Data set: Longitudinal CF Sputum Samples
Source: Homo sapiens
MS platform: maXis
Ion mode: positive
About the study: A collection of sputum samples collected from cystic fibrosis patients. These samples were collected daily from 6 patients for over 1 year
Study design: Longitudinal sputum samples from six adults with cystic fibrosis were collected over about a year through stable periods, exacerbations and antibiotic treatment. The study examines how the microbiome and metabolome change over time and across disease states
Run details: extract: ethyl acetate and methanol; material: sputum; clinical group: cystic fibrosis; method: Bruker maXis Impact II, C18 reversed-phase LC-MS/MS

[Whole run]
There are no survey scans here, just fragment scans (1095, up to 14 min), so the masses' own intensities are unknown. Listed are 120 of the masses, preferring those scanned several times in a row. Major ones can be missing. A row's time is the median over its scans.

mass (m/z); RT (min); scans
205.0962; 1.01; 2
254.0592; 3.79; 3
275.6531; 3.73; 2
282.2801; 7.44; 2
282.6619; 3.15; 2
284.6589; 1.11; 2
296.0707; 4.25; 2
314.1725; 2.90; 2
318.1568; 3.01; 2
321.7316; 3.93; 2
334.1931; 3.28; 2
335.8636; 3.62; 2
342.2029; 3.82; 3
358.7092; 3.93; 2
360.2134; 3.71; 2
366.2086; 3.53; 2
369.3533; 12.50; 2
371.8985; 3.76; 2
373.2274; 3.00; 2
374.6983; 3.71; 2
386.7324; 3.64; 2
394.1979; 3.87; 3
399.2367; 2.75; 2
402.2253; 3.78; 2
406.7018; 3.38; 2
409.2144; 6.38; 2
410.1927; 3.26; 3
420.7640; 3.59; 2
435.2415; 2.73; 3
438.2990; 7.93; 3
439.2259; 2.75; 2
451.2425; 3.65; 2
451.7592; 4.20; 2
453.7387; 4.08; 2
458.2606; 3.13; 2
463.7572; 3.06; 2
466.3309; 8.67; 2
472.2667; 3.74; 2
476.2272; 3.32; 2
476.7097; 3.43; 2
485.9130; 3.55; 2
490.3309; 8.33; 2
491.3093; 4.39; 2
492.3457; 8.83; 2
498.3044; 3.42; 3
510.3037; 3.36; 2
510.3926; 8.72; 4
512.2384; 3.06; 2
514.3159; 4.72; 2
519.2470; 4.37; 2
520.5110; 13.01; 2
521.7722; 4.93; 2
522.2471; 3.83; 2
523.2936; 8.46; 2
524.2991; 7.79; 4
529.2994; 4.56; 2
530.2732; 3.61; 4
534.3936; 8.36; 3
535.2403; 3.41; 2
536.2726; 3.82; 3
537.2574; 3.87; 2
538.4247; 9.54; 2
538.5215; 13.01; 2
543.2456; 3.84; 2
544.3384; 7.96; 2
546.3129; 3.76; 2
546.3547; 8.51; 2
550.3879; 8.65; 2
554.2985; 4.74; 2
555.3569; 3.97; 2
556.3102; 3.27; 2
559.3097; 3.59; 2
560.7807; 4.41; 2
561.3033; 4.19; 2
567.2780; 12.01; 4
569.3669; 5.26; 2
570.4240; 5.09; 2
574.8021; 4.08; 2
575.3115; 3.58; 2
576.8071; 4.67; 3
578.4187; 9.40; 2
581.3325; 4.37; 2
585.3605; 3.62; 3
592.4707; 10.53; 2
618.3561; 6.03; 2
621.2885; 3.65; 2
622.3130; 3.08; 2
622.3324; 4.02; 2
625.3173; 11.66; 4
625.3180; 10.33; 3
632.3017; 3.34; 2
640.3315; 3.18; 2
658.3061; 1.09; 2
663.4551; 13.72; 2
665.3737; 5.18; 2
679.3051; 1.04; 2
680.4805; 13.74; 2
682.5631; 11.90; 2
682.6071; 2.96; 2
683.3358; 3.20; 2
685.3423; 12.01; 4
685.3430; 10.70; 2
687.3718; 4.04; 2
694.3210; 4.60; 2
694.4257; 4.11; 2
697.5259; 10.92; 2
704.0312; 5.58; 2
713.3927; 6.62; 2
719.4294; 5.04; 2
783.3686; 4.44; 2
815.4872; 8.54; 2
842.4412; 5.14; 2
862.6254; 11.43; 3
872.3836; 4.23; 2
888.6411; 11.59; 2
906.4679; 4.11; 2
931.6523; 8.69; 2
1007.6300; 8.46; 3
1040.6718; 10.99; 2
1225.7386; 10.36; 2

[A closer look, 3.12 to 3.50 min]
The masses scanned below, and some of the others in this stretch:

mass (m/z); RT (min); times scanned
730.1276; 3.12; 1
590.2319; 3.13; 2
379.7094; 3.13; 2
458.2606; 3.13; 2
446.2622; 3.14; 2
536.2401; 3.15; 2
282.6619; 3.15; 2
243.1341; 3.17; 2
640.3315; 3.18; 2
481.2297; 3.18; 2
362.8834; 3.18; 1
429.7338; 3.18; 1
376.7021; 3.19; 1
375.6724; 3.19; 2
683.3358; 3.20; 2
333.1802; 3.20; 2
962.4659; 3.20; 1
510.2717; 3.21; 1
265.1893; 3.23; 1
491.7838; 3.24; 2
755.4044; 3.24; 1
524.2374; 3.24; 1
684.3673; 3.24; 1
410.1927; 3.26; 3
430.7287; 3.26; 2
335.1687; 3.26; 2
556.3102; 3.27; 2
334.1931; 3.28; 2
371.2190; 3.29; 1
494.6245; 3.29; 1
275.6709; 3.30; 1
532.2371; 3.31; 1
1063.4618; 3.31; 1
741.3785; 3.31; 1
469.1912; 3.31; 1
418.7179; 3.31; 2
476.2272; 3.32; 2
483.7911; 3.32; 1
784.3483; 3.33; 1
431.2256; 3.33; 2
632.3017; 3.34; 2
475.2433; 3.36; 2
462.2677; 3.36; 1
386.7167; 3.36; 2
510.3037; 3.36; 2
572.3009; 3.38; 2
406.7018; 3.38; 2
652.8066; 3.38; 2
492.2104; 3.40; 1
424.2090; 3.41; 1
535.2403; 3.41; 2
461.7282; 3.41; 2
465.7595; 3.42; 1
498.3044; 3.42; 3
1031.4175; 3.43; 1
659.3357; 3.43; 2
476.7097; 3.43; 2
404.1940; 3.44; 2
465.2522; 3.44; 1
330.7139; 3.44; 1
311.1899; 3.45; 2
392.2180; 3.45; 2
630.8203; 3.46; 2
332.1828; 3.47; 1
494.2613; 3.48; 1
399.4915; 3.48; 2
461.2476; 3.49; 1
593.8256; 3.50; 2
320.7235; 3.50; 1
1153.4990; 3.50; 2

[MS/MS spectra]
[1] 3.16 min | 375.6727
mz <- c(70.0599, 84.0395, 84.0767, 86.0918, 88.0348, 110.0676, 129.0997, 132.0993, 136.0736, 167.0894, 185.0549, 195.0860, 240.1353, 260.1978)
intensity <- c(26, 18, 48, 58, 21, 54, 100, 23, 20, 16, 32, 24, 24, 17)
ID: Formula: undetermined. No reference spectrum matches.

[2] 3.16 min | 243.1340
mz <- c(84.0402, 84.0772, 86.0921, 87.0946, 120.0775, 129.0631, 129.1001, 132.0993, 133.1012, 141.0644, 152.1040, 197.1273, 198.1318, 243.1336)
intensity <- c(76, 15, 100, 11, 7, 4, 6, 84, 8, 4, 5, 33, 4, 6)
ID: Best ion formula, uncertain: C11H19N2O4+. A better scan would help confirm this. Much of the strong signal is not assigned to this ion.

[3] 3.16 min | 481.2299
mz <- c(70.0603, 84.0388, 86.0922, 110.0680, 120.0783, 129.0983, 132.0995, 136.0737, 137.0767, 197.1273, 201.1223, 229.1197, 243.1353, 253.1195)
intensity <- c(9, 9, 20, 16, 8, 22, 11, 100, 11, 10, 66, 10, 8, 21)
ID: C22H33N4O8+; most likely C22H32N4O8 as [M+H]+. No structure assigned. Confidence 0.94.
Structure candidates for C22H32N4O8 [M+H]+, most likely first: CC(C)CC(NC(=O)C(N)CC(=O)O)C(=O)NC(Cc1ccc(O)cc1)C(=O)NC(C)C(=O)O (in silico) 0.09 | CCC(C)C(NC(=O)C(N)CC(=O)O)C(=O)NC(Cc1ccc(O)cc1)C(=O)NC(C)C(=O)O (in silico) 0.06 | not listed 0.85
Peak assignments: 253.1195: C15H15N3O+• | 201.1223: C9H17N2O3+ | 197.1273: C10H17N2O2+

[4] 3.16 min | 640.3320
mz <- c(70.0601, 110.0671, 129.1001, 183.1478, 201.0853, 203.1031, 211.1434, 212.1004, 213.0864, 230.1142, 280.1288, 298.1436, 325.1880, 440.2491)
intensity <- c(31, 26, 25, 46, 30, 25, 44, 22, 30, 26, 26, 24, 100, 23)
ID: C28H46N7O10+; most likely C28H45N7O10 as [M+H]+. No structure assigned. Confidence 0.94.
Peak assignments: 298.1436: C18H20NO3+ | 230.1142: C10H12N7+ | 213.0864: C9H13N2O4+ | 211.1434: C11H19N2O2+ | 203.1031: C9H11N6+ | 183.1478: C10H19N2O+

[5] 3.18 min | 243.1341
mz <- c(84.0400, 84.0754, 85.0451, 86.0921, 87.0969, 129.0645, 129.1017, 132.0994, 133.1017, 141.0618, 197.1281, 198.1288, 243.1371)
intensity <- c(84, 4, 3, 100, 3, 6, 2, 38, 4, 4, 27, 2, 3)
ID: Best ion formula, uncertain: C11H19N2O4+. A better scan would help confirm this. Much of the strong signal is not assigned to this ion.

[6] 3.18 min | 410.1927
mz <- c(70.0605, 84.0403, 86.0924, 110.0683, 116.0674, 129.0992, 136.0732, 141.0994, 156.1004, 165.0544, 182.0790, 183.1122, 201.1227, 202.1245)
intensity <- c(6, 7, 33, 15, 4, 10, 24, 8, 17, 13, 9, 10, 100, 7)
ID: C19H28N3O7+; most likely C19H27N3O7 as [M+H]+. No structure assigned. A better scan would help confirm this. Confidence 0.76.
Structure candidates for C19H27N3O7 [M+H]+, most likely first: Leu-Asp-Tyr, CC(C)CC(N)C(=O)NC(CC(=O)O)C(=O)NC(Cc1ccc(O)cc1)C(=O)O 0.14 | Asp-Leu-Tyr, CC(C)CC(NC(=O)C(N)CC(=O)O)C(=O)NC(Cc1ccc(O)cc1)C(=O)O 0.13 | Asp-Ile-Tyr, CCC(C)C(NC(=O)C(N)CC(=O)O)C(=O)NC(Cc1ccc(O)cc1)C(=O)O 0.05 | Val-Glu-Tyr, CC(C)C(N)C(=O)NC(CCC(=O)O)C(=O)NC(Cc1ccc(O)cc1)C(=O)O 0.03 | not listed 0.65
Peak assignments: 201.1227: C9H17N2O3+ | 183.1122: C9H15N2O2+ | 165.0544: C9H9O3+ | 156.1004: C8H14NO2+

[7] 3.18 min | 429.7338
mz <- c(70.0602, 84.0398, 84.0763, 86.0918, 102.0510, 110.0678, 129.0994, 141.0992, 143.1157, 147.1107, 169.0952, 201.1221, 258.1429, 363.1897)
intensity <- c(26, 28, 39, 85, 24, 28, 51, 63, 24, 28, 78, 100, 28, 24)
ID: Formula: undetermined. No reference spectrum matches.

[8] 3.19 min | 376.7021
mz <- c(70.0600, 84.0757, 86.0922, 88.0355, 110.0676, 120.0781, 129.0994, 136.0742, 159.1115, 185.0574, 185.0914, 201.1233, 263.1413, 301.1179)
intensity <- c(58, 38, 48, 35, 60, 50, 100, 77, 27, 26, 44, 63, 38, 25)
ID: Formula: undetermined. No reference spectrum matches.

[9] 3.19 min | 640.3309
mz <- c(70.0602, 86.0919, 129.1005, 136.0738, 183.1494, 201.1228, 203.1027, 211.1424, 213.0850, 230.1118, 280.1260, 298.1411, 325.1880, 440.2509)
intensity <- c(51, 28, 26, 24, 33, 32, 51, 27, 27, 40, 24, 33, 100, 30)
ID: C28H46N7O10+; most likely C28H45N7O10 as [M+H]+. No structure assigned. A better scan would help confirm this. Confidence 0.92.
Peak assignments: 298.1411: C14H16N7O+ | 213.0850: C7H11N5O3+• | 201.1228: C9H17N2O3+ | 183.1494: C10H19N2O+

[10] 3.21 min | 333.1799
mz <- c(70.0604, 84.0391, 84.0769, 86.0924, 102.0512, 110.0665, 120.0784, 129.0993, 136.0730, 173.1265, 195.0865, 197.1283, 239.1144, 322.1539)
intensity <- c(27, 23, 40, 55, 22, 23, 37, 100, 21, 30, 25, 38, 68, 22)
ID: Best ion formula, uncertain: C16H26N2NaO4+. Another ion of the same compound would help confirm this.

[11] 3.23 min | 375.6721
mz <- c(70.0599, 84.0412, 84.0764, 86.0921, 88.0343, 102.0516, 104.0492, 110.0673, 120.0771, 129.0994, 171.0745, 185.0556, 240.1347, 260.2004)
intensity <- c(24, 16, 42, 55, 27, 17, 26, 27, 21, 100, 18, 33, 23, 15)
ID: Fragments with one fitting formula: 104.0492 C7H6N+. Formula: undetermined. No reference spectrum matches.

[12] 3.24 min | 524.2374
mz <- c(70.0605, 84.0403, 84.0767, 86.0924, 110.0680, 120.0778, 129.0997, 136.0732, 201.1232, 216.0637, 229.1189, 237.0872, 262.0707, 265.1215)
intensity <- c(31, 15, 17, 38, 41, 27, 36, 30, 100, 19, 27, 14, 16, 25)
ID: C23H34N5O9+; most likely C23H33N5O9 as [M+H]+. No structure assigned. A better scan would help confirm this. Confidence 0.72.
Structure candidates for C23H33N5O9 [M+H]+, most likely first: CC(C)CC(N)C(=O)NC(CC(=O)O)C(=O)NC(CC(N)=O)C(=O)NC(Cc1ccc(O)cc1)C(=O)O 0.10 | CCC(C)C(NC(=O)C(N)CC(=O)O)C(=O)NC(CC(N)=O)C(=O)NC(Cc1ccc(O)cc1)C(=O)O (in silico) 0.03 | not listed 0.87
Peak assignments: 265.1215: C18H17O2+ | 237.0872: C11H13N2O4+ | 201.1232: C9H17N2O3+

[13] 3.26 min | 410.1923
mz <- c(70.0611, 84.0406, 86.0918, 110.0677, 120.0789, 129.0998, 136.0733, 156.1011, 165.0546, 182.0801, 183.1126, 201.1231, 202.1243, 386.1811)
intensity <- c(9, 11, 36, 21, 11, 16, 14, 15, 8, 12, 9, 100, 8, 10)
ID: Best ion formula, uncertain: C19H28N3O7+. A better scan would help confirm this. Confidence 0.79.
Structure candidates for C19H27N3O7 [M+H]+, most likely first: Asp-Leu-Tyr, CC(C)CC(NC(=O)C(N)CC(=O)O)C(=O)NC(Cc1ccc(O)cc1)C(=O)O 0.11 | Leu-Asp-Tyr, CC(C)CC(N)C(=O)NC(CC(=O)O)C(=O)NC(Cc1ccc(O)cc1)C(=O)O 0.09 | Asp-Ile-Tyr, CCC(C)C(NC(=O)C(N)CC(=O)O)C(=O)NC(Cc1ccc(O)cc1)C(=O)O 0.05 | not listed 0.75
Peak assignments: 201.1231: C9H17N2O3+ | 183.1126: C9H15N2O2+ | 182.0801: C9H12NO3+ | 165.0546: C9H9O3+ | 156.1011: C8H14NO2+

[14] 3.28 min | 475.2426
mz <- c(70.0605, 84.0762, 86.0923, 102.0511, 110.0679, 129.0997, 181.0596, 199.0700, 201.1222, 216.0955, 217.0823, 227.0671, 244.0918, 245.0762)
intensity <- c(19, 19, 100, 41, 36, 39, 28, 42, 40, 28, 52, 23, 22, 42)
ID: Formula: undetermined. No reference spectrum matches.

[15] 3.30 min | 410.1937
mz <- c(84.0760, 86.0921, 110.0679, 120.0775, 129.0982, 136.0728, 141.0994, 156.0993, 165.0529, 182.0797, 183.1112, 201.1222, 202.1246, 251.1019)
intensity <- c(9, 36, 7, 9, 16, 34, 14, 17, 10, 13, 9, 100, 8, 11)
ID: [M+H]+ of C19H27N3O7; a weak lead is Leu-Asp-Tyr, CC(C)CC(N)C(=O)NC(CC(=O)O)C(=O)NC(Cc1ccc(O)cc1)C(=O)O or something close to it. A better scan would help confirm this. Confidence 0.51.
Peak assignments: 251.1019: C12H15N2O4+ (C7H13NO3 lost) | 201.1222: C9H17N2O3+ | 182.0797: C9H12NO3+

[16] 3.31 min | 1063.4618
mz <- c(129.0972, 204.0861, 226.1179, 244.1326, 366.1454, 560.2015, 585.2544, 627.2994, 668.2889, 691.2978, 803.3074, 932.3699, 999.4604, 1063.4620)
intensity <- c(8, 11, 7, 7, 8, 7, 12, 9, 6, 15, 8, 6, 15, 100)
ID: Formula: undetermined. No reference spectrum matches.

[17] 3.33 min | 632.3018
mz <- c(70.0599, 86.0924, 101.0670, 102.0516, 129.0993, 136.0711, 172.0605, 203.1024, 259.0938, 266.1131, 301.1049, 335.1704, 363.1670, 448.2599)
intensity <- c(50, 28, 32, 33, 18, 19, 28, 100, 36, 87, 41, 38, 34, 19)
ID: Formula: undetermined. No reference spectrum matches.

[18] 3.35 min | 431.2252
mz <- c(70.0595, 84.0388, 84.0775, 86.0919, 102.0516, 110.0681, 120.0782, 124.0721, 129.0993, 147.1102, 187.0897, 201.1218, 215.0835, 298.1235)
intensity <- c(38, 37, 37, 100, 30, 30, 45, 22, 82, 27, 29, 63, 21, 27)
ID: Formula: undetermined. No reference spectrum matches.

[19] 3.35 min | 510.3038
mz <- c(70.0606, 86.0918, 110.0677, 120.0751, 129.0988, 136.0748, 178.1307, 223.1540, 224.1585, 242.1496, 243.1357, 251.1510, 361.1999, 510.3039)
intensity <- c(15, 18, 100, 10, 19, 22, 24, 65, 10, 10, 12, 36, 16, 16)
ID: C23H40N7O6+; most likely C23H39N7O6 as [M+H]+. No structure assigned. Confidence 0.72.
Peak assignments: 510.3039: precursor | 251.1510: C14H21NO3+• | 242.1496: C11H20N3O3+

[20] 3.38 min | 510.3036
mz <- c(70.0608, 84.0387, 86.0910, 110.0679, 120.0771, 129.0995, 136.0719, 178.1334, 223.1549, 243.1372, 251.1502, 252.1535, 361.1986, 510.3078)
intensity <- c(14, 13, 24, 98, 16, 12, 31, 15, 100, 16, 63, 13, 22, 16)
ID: C23H40N7O6+; most likely C23H39N7O6 as [M+H]+. No structure assigned. Confidence 0.70.
Peak assignments: 510.3078: precursor | 251.1502: C12H19N4O2+ | 243.1372: C16H19O2+ | 223.1549: C11H19N4O+ | 178.1334: C10H16N3+

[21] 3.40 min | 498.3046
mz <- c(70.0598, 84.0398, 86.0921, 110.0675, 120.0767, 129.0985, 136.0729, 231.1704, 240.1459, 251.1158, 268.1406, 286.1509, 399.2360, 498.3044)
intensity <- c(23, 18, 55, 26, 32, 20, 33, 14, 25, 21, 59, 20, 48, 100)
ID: C22H40N7O6+; most likely C22H39N7O6 as [M+H]+. No structure assigned. Confidence 0.91.
Structure candidates for C22H39N7O6 [M+H]+, most likely first: CC(C)CC(NC(=O)C(CCCNC(=N)N)NC(=O)C1CCC(=O)N1)C(=O)NC(C(=O)O)C(C)C (in silico) 0.12 | CCC(C)C(NC(=O)C(CCCNC(=N)N)NC(=O)C1CCC(=O)N1)C(=O)NC(C(=O)O)C(C)C (in silico) 0.05 | not listed 0.83
Peak assignments: 498.3044: precursor | 286.1509: C11H20N5O4+ | 231.1704: C11H23N2O3+

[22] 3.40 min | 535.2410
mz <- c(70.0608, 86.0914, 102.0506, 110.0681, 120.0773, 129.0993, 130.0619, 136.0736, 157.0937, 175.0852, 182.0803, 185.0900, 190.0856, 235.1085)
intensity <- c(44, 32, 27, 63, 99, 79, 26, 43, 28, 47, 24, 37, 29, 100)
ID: Formula: undetermined. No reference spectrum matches.

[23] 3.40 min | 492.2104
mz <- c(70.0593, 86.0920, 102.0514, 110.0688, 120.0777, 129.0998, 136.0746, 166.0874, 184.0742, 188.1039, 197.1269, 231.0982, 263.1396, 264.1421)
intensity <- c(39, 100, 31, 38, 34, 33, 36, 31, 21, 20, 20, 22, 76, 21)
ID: Formula: undetermined. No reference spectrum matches.

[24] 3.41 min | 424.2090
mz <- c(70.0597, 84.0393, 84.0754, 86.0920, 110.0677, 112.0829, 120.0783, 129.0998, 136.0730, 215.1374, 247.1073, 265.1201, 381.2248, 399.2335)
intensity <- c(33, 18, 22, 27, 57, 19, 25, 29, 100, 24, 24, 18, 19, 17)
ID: Best ion formula, uncertain: C20H30N3O7+.

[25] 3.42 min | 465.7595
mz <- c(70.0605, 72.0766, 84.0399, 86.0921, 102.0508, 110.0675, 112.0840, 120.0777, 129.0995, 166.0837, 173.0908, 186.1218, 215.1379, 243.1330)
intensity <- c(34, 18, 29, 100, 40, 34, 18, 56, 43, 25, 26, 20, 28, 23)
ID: Fragments with one fitting formula: 173.0908 C7H13N2O3+. Formula: undetermined. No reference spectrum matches.

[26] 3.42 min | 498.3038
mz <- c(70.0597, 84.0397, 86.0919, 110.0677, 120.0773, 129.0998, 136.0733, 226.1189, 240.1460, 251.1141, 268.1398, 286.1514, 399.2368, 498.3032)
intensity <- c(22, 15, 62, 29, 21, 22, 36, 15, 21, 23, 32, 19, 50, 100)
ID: C22H40N7O6+; most likely C22H39N7O6 as [M+H]+. No structure assigned. Confidence 0.91.
Structure candidates for C22H39N7O6 [M+H]+, most likely first: CC(C)CC(NC(=O)C(CCCNC(=N)N)NC(=O)C1CCC(=O)N1)C(=O)NC(C(=O)O)C(C)C (in silico) 0.12 | CCC(C)C(NC(=O)C(CCCNC(=N)N)NC(=O)C1CCC(=O)N1)C(=O)NC(C(=O)O)C(C)C (in silico) 0.05 | not listed 0.83
Peak assignments: 498.3032: precursor | 268.1398: C11H18N5O3+ | 240.1460: C12H20N2O3+•

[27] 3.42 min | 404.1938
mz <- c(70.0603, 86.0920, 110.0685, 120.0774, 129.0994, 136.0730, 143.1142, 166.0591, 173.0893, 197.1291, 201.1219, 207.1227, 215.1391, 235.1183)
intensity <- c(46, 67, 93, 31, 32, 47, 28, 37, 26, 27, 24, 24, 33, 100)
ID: Formula: undetermined. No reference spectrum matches.

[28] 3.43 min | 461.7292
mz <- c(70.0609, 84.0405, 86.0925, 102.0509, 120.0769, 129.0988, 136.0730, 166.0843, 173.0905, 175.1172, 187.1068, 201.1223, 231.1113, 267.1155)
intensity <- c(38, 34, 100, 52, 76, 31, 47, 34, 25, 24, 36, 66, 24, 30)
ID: Formula: undetermined. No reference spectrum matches.

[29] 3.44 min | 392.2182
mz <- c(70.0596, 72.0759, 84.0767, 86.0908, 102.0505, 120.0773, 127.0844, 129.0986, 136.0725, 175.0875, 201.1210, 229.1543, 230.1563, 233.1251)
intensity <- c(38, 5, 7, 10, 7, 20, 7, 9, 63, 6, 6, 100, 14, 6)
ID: [M+H]+ of C20H29N3O5; a weak lead is Tyr-Pro-Ile, CCC(C)C(NC(=O)C1CCCN1C(=O)C(N)Cc1ccc(O)cc1)C(=O)O or something close to it. Confidence 0.52.
Structure candidates for C20H29N3O5 [M+H]+, most likely first: Tyr-Pro-Ile, CCC(C)C(NC(=O)C1CCCN1C(=O)C(N)Cc1ccc(O)cc1)C(=O)O 0.10 | Tyr-Pro-Leu, CC(C)CC(NC(=O)C1CCCN1C(=O)C(N)Cc1ccc(O)cc1)C(=O)O 0.09 | not listed 0.81
Peak assignments: 229.1543: C11H21N2O3+ (C9H9NO2 lost)

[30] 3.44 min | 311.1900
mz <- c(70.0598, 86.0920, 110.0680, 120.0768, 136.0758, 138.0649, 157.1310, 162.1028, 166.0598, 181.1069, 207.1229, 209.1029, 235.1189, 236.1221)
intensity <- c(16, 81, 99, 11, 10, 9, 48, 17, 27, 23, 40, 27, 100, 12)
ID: Fragments with one fitting formula: 138.0649 C6H8N3O+. Formula: undetermined. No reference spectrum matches.

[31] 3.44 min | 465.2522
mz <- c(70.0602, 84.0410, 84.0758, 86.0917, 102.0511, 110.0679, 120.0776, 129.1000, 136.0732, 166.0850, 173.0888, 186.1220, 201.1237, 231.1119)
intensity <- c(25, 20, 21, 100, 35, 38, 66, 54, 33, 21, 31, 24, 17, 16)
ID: Formula: undetermined. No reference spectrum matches.

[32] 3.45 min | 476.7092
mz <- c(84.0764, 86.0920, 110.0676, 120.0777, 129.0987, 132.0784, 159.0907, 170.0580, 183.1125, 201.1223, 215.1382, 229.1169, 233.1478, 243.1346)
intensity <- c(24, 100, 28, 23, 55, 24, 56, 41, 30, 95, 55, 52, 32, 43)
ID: Fragments with one fitting formula: 159.0907 C10H11N2+. Commonly read as 159.0907 (tryptophan immonium), though other structures fit. Formula: undetermined. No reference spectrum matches.

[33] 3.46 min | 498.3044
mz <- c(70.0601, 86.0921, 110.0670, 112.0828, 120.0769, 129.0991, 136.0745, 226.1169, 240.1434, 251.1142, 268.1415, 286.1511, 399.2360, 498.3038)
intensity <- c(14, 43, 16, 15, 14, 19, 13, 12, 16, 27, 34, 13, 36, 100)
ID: C22H40N7O6+; most likely C22H39N7O6 as [M+H]+. No structure assigned. Confidence 0.95.
Structure candidates for C22H39N7O6 [M+H]+, most likely first: CC(C)CC(NC(=O)C(CCCNC(=N)N)NC(=O)C1CCC(=O)N1)C(=O)NC(C(=O)O)C(C)C (in silico) 0.12 | CCC(C)C(NC(=O)C(CCCNC(=N)N)NC(=O)C1CCC(=O)N1)C(=O)NC(C(=O)O)C(C)C (in silico) 0.05 | not listed 0.83
Peak assignments: 498.3038: precursor | 240.1434: C9H22NO6+

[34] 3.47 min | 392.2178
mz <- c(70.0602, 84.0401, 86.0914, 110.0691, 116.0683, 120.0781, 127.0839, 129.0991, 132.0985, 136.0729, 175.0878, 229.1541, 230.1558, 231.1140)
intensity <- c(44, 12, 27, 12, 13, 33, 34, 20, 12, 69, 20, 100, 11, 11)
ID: [M+H]+ of C20H29N3O5; a weak lead is Tyr-Pro-Ile, CCC(C)C(NC(=O)C1CCCN1C(=O)C(N)Cc1ccc(O)cc1)C(=O)O or something close to it. Confidence 0.52.
Structure candidates for C20H29N3O5 [M+H]+, most likely first: Tyr-Pro-Ile, CCC(C)C(NC(=O)C1CCCN1C(=O)C(N)Cc1ccc(O)cc1)C(=O)O 0.10 | Tyr-Pro-Leu, CC(C)CC(NC(=O)C1CCCN1C(=O)C(N)Cc1ccc(O)cc1)C(=O)O 0.09 | not listed 0.81
Peak assignments: 229.1541: C11H21N2O3+ (C9H9NO2 lost)

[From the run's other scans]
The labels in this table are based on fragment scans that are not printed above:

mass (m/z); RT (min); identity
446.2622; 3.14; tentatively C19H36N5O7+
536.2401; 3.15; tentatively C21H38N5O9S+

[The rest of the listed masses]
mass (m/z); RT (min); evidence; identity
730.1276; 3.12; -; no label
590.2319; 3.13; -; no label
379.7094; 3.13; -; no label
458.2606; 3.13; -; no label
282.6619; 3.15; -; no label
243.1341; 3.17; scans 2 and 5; tentatively C11H19N2O4+ (the spectrum may be mixed)
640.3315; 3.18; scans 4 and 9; probably C28H45N7O10 [M+H]+
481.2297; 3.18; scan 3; probably C22H32N4O8 [M+H]+
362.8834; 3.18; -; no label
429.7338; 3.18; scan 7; no label
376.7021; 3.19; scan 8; no label
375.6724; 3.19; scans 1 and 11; no label
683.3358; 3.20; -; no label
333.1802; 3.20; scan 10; tentatively C16H26N2NaO4+
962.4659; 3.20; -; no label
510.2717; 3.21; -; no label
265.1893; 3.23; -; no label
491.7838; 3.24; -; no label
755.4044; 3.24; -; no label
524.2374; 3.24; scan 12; probably C23H33N5O9 [M+H]+
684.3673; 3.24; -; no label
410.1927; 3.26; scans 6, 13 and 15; tentatively Leu-Asp-Tyr or an isomer, C19H27N3O7 [M+H]+
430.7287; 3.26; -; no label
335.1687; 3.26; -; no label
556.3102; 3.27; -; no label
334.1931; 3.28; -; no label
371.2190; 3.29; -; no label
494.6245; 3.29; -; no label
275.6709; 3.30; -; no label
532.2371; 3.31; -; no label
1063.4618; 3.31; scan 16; no label
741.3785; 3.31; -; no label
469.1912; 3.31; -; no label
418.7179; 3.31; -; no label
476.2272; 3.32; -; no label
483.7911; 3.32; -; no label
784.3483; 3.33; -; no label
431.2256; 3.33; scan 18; no label
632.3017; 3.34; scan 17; no label
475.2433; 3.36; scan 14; no label
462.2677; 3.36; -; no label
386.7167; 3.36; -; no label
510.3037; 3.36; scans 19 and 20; probably C23H39N7O6 [M+H]+
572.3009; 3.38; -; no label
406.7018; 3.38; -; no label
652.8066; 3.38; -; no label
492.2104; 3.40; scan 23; no label
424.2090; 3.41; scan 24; tentatively C20H30N3O7+
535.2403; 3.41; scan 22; no label
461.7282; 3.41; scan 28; no label
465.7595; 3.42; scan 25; no label
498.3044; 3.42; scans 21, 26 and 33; probably C22H39N7O6 [M+H]+
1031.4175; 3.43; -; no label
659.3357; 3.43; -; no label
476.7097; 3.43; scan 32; no label
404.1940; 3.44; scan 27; no label
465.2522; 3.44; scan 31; no label
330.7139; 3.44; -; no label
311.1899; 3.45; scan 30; no label
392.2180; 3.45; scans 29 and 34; tentatively Tyr-Pro-Ile or an isomer, C20H29N3O5 [M+H]+
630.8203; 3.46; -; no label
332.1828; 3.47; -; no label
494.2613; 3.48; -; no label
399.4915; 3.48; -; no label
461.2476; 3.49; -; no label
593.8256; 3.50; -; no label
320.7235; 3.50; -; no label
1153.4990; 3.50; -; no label